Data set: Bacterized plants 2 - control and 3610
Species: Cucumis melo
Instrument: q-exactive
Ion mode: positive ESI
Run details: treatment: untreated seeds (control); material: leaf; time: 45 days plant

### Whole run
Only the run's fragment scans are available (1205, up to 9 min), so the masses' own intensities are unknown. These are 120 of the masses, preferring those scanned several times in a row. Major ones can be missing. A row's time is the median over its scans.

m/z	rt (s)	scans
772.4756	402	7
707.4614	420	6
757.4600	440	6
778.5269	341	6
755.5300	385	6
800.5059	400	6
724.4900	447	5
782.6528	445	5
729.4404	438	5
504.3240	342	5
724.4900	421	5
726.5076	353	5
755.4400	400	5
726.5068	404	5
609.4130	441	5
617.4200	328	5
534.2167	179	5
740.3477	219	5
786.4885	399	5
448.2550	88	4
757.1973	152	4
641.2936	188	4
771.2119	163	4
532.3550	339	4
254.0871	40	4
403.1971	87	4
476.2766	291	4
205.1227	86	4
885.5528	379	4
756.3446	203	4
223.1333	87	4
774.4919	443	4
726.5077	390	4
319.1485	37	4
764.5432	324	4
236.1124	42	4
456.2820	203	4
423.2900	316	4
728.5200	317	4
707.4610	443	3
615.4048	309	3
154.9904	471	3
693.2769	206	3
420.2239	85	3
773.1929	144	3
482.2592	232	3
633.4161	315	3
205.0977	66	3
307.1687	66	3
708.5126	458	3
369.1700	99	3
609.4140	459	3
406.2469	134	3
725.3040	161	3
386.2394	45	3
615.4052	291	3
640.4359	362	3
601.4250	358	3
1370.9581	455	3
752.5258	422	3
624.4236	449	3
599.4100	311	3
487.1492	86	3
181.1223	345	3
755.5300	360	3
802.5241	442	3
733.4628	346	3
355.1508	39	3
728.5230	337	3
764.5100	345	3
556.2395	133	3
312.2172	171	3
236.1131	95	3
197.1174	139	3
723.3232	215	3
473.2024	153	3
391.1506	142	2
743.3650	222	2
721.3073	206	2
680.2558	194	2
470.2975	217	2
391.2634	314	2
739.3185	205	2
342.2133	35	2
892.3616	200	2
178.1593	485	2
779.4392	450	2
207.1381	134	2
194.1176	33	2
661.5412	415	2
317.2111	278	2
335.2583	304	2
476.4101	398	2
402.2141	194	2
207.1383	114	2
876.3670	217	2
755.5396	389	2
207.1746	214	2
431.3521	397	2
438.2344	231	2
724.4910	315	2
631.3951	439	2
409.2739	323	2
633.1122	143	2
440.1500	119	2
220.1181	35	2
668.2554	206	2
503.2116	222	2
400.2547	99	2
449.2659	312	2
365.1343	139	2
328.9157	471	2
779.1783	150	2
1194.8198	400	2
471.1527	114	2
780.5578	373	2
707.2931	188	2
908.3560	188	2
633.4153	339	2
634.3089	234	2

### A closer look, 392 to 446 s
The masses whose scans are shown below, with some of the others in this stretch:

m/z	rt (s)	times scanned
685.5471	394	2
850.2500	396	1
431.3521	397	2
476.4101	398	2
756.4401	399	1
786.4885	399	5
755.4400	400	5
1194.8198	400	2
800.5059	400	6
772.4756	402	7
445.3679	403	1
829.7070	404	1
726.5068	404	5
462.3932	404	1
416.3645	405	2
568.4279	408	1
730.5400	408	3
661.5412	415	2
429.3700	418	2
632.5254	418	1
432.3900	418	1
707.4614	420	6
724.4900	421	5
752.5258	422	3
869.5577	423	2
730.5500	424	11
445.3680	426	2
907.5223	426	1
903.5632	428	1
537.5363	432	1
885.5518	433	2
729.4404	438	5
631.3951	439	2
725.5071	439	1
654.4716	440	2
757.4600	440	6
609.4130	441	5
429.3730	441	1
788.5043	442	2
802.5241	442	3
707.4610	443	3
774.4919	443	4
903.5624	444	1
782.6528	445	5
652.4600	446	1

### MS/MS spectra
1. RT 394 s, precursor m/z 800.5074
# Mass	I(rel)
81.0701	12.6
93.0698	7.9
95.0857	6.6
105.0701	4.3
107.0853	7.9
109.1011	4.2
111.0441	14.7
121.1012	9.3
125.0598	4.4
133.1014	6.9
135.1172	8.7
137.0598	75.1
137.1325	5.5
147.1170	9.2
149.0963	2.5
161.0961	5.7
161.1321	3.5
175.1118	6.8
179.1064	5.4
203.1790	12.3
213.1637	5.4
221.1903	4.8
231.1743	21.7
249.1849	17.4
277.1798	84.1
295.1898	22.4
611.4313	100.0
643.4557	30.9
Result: Small ions: 147.1170 C11H15+, 135.1172 C10H15+, 121.1012 C9H13+, 111.0441 C6H7O2+, 81.0701 C6H9+.

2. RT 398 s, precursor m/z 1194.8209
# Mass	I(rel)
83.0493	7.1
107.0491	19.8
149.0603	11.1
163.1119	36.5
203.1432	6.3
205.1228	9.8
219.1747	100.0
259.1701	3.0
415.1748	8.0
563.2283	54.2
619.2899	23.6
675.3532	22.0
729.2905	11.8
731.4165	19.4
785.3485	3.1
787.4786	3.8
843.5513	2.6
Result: [M+NH4]+ of C73H108O12, probably Antioxidant 1010, CC(C)(C)c1cc(CCC(=O)OCC(COC(=O)CCc2cc(C(C)(C)C)c(O)c(C(C)(C)C)c2)(COC(=O)CCc2cc(C(C)(C)C)c(O)c(C(C)(C)C)c2)COC(=O)CCc2cc(C(C)(C)C)c(O)c(C(C)(C)C)c2)cc(C(C)(C)C)c1O.
Ranked candidates for C73H108O12 [M+NH4]+: 85% Antioxidant 1010, CC(C)(C)c1cc(CCC(=O)OCC(COC(=O)CCc2cc(C(C)(C)C)c(O)c(C(C)(C)C)c2)(COC(=O)CCc2cc(C(C)(C)C)c(O)c(C(C)(C)C)c2)COC(=O)CCc2cc(C(C)(C)C)c(O)c(C(C)(C)C)c2)cc(C(C)(C)C)c1O | 15% none of these

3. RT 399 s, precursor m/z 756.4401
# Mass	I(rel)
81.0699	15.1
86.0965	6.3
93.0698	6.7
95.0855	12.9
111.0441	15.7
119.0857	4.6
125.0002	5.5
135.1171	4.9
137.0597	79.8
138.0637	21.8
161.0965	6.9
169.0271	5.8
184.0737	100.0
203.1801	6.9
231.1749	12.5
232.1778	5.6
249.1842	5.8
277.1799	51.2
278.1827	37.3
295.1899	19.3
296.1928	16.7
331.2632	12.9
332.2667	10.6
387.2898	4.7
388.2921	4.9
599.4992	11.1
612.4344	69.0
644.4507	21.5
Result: Small ions: 111.0441 C6H7O2+, 95.0855 C7H11+, 93.0698 C7H9+, 86.0965 C5H12N+, 81.0699 C6H9+.

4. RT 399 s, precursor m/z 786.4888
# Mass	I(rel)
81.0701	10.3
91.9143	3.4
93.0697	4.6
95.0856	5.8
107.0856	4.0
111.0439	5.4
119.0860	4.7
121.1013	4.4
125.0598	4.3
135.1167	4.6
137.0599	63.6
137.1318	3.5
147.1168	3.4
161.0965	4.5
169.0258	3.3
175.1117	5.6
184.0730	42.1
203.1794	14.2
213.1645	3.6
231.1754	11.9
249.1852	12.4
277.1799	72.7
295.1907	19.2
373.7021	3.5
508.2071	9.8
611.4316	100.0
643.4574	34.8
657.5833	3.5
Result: Small ions: 95.0856 C7H11+, 81.0701 C6H9+.

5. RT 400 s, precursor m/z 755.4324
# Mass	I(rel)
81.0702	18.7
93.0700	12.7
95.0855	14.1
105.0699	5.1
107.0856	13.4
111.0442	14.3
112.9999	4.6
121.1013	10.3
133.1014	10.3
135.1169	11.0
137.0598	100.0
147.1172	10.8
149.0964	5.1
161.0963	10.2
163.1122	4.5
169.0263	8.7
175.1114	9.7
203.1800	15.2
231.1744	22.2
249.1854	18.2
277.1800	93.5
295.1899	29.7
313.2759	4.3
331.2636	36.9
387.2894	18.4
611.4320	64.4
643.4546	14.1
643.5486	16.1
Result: Small ions: 111.0442 C6H7O2+, 107.0856 C8H11+, 95.0855 C7H11+, 93.0700 C7H9+, 81.0702 C6H9+. Tentative formulas, best first: C41H64NaO11+, score 0.12.

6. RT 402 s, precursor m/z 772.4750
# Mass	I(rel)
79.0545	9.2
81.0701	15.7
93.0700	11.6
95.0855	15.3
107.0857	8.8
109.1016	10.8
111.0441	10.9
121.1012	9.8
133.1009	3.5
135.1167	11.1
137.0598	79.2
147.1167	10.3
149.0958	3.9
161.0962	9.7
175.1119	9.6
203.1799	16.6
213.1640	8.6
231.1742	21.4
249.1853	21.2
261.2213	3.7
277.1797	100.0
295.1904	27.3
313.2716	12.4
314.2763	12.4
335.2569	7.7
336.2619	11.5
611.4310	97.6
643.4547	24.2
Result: Small ions: 135.1167 C10H15+, 111.0441 C6H7O2+, 95.0855 C7H11+, 93.0700 C7H9+, 81.0701 C6H9+.

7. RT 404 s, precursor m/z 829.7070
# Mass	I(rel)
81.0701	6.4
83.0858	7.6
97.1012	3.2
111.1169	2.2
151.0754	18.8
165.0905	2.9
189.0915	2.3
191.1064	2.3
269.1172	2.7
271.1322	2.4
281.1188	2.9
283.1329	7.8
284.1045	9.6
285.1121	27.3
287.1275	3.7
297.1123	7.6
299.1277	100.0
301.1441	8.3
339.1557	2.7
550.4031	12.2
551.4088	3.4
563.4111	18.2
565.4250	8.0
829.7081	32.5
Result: Small ions: 83.0858 C6H11+, 81.0701 C6H9+.

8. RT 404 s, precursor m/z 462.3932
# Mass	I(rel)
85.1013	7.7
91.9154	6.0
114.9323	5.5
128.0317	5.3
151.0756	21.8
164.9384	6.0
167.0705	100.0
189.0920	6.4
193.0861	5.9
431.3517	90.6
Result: Neutral losses: CH5N to 431.3517. Small ions: 85.1013 C6H13+. Tentative formulas, best first: C29H52NO3+, score 0.59. The first would be C29H51NO3 as [M+H]+.

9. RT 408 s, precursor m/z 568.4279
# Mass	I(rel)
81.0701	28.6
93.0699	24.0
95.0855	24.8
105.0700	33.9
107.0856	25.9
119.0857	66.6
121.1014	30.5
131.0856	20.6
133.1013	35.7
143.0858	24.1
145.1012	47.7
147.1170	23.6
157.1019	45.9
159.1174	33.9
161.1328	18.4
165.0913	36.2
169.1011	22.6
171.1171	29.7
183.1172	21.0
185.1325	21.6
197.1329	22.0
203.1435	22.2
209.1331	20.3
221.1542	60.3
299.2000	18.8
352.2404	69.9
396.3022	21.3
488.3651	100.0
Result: Small ions: 159.1174 C12H15+, 157.1019 C12H13+, 145.1012 C11H13+, 133.1013 C10H13+, 119.0857 C9H11+. Tentative formulas, best first: C36H59NO2P+, score 0.15.

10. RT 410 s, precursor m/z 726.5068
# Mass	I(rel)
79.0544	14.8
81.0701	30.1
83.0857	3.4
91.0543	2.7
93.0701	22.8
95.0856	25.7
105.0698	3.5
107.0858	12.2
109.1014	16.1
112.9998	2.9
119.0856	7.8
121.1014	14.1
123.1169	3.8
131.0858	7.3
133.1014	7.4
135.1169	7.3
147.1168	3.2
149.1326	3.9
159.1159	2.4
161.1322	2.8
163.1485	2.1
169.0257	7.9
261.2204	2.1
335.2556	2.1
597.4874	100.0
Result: [M+NH4]+ of C40H69O8P; a weak lead is CCC=CCC=CCC=CCCCCCCCC(=O)OC(COC(=O)CCCCCCCC=CCC=CCCCCC)COP(=O)(O)OC or something close to it. Class: Glycerophospholipids.

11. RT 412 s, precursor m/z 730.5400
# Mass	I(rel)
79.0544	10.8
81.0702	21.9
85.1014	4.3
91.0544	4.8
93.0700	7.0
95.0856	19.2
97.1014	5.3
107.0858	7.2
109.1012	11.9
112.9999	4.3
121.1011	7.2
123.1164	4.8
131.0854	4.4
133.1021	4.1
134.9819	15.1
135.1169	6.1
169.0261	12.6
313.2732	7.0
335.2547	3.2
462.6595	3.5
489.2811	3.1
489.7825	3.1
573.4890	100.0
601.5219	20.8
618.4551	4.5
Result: Best ion formula, uncertain: C40H77NO8P+.

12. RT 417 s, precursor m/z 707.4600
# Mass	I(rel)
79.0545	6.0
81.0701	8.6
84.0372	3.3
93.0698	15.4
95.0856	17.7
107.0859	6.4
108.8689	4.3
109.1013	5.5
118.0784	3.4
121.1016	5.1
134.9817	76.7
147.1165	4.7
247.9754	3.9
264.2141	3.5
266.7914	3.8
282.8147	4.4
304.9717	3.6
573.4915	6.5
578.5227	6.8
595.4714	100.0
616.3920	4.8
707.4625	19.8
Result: Ion C38H69NaO8P+, likely [M+Na]+ of C38H69O8P; structure open.

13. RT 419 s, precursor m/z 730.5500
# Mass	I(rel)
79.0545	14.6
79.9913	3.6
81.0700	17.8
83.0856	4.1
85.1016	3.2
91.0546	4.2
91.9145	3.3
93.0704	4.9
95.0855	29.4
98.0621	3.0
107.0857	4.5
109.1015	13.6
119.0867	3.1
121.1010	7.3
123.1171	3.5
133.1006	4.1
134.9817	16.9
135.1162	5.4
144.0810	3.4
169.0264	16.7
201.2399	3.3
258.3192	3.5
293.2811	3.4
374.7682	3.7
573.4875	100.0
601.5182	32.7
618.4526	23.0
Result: Small ions: 121.1010 C9H13+, 109.1015 C8H13+, 95.0855 C7H11+, 81.0700 C6H9+, 79.0545 C6H7+.

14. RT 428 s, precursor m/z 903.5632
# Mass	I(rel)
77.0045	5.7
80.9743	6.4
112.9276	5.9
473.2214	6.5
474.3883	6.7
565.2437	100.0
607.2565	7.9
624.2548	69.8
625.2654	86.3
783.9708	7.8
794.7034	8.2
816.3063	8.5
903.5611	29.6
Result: Best ion formula, uncertain: C55H75N4O7+. Another ion of the same compound would help confirm this.

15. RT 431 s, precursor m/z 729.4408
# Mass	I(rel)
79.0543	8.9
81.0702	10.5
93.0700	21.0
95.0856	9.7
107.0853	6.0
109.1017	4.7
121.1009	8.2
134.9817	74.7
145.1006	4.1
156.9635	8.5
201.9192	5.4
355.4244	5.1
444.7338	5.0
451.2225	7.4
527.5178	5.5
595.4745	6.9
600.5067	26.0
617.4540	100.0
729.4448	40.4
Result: Small ions: 121.1009 C9H13+, 95.0856 C7H11+, 93.0700 C7H9+, 81.0702 C6H9+, 79.0543 C6H7+.

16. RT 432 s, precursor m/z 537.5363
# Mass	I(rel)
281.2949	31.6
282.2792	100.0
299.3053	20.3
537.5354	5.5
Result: Likely N-[2-(hexadecanoylamino)ethyl]hexadecanamide, CCCCCCCCCCCCCCCC(=O)NCCNC(=O)CCCCCCCCCCCCCCC or a close isomer (C34H68N2O2, [M+H]+). Class: Fatty Acyls.

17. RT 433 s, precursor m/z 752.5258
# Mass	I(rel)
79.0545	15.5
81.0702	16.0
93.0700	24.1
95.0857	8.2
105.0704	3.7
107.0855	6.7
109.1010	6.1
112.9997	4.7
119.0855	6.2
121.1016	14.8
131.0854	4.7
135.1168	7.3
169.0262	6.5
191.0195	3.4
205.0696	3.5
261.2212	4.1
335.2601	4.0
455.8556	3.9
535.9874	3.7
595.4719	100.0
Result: [M+NH4]+ of C42H71O8P; a weak lead is CCC=CCC=CCC=CCC=CCCCCC(=O)OC(COC(=O)CCCCCCCC=CCC=CCCCCCC)COP(=O)(O)OCC or something close to it.

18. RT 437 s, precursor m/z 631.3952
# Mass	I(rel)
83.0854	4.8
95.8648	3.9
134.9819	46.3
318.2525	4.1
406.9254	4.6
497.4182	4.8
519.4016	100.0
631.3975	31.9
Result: Best ion formula, uncertain: C31H61NaO9P+.

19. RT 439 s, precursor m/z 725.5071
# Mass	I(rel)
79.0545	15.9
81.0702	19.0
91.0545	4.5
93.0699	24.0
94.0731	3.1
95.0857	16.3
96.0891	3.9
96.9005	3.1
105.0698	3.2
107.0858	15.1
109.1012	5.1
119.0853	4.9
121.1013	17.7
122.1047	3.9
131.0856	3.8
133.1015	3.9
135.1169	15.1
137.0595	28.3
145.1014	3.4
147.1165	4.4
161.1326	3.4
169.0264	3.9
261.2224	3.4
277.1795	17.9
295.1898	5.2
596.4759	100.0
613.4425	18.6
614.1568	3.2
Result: Small ions: 121.1013 C9H13+, 95.0857 C7H11+, 93.0699 C7H9+, 81.0702 C6H9+, 79.0545 C6H7+. Tentative formulas, best first: C38H69N4O9+, score 0.10; C36H74N2O10P+, score 0.10.

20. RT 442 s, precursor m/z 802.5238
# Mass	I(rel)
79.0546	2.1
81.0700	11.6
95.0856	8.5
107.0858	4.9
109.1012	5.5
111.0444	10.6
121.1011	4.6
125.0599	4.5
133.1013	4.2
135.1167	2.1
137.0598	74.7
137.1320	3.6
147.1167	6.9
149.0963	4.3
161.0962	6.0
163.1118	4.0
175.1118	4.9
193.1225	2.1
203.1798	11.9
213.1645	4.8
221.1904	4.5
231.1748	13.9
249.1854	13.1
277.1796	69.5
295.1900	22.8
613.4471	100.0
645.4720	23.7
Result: Small ions: 147.1167 C11H15+, 111.0444 C6H7O2+, 109.1012 C8H13+, 95.0856 C7H11+, 81.0700 C6H9+.

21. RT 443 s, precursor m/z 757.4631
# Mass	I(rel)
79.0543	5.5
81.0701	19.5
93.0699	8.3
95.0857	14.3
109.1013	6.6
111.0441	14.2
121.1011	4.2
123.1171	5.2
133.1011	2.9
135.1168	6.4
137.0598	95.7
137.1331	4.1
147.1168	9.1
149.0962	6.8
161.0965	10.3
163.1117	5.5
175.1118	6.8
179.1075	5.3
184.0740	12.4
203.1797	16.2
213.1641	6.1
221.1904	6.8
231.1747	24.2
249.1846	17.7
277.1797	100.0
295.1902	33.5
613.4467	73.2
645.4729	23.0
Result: Small ions: 147.1168 C11H15+, 111.0441 C6H7O2+, 95.0857 C7H11+, 93.0699 C7H9+, 81.0701 C6H9+. Tentative formulas, best first: C42H65N2O10+, score 0.12.

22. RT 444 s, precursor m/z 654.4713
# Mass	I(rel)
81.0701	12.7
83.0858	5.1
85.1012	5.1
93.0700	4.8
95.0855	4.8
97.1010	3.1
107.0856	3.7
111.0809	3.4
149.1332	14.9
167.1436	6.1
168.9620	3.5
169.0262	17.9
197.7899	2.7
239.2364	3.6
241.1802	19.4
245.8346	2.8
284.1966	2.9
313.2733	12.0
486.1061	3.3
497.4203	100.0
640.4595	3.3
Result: Small ions: 167.1436 C11H19O+, 149.1332 C11H17+, 85.1012 C6H13+, 83.0858 C6H11+, 81.0701 C6H9+. Tentative formulas, best first: C33H69NO9P+, score 0.36.

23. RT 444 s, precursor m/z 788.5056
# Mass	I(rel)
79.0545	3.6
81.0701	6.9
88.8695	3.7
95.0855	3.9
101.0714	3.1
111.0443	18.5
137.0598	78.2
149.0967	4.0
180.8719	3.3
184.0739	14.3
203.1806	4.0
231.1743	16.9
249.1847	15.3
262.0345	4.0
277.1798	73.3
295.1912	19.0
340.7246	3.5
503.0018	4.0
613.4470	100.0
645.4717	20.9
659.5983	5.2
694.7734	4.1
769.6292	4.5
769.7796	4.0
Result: Small ions: 111.0443 C6H7O2+, 81.0701 C6H9+.

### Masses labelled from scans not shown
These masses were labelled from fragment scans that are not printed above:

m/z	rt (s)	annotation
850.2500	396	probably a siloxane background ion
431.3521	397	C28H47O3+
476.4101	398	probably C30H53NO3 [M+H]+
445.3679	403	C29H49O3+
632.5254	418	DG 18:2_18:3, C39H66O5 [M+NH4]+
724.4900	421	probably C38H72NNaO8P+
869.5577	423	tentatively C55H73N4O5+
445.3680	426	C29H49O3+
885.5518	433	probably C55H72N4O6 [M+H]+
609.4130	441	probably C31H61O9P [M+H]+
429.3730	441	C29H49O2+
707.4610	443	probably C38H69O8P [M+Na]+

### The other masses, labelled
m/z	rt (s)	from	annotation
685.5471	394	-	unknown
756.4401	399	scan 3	unknown
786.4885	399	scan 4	unknown
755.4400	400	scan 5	unknown
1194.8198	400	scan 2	likely Antioxidant 1010, C73H108O12 [M+NH4]+, usually a lab contaminant
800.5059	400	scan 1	unknown
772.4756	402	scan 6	unknown
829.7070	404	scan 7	unknown
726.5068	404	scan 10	tentatively CCC=CCC=CCC=CCCCCCCCC(=O)OC(COC(=O)CCCCCCCC=CCC=CCCCCC)COP(=O)(O)OC or an isomer, C40H69O8P [M+NH4]+
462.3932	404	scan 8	unknown
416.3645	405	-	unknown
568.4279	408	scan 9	unknown
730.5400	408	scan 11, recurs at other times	tentatively C40H77NO8P+ (perhaps background, or a peak's tail)
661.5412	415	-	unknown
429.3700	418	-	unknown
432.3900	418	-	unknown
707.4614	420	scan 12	probably C38H69O8P [M+Na]+
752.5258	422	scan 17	tentatively CCC=CCC=CCC=CCC=CCCCCC(=O)OC(COC(=O)CCCCCCCC=CCC=CCCCCCC)COP(=O)(O)OCC or an isomer, C42H71O8P [M+NH4]+
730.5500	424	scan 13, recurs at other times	unknown (perhaps background, or a peak's tail)
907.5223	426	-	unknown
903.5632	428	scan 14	tentatively C55H75N4O7+
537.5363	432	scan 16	likely N-[2-(hexadecanoylamino)ethyl]hexadecanamide or an isomer, C34H68N2O2 [M+H]+, usually a lab contaminant
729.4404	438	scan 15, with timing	probably [M+2Na-H]+ of the molecule that gives 707.4610 (C38H69O8P)
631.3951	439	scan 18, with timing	probably [M+Na]+ of the molecule that gives 609.4130 (C31H61O9P)
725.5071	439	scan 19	unknown
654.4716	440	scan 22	unknown
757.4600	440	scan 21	unknown
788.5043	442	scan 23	unknown
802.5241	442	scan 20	unknown
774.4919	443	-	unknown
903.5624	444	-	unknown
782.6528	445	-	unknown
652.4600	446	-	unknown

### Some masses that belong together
- At 441 s, 2 masses probably come from one molecule, C31H61O9P: 609.4130 [M+H]+ and 631.3951 [M+Na]+.
- At 443 s, 2 masses probably come from one molecule, C38H69O8P: 707.4610 [M+Na]+ and 729.4404 [M+2Na-H]+.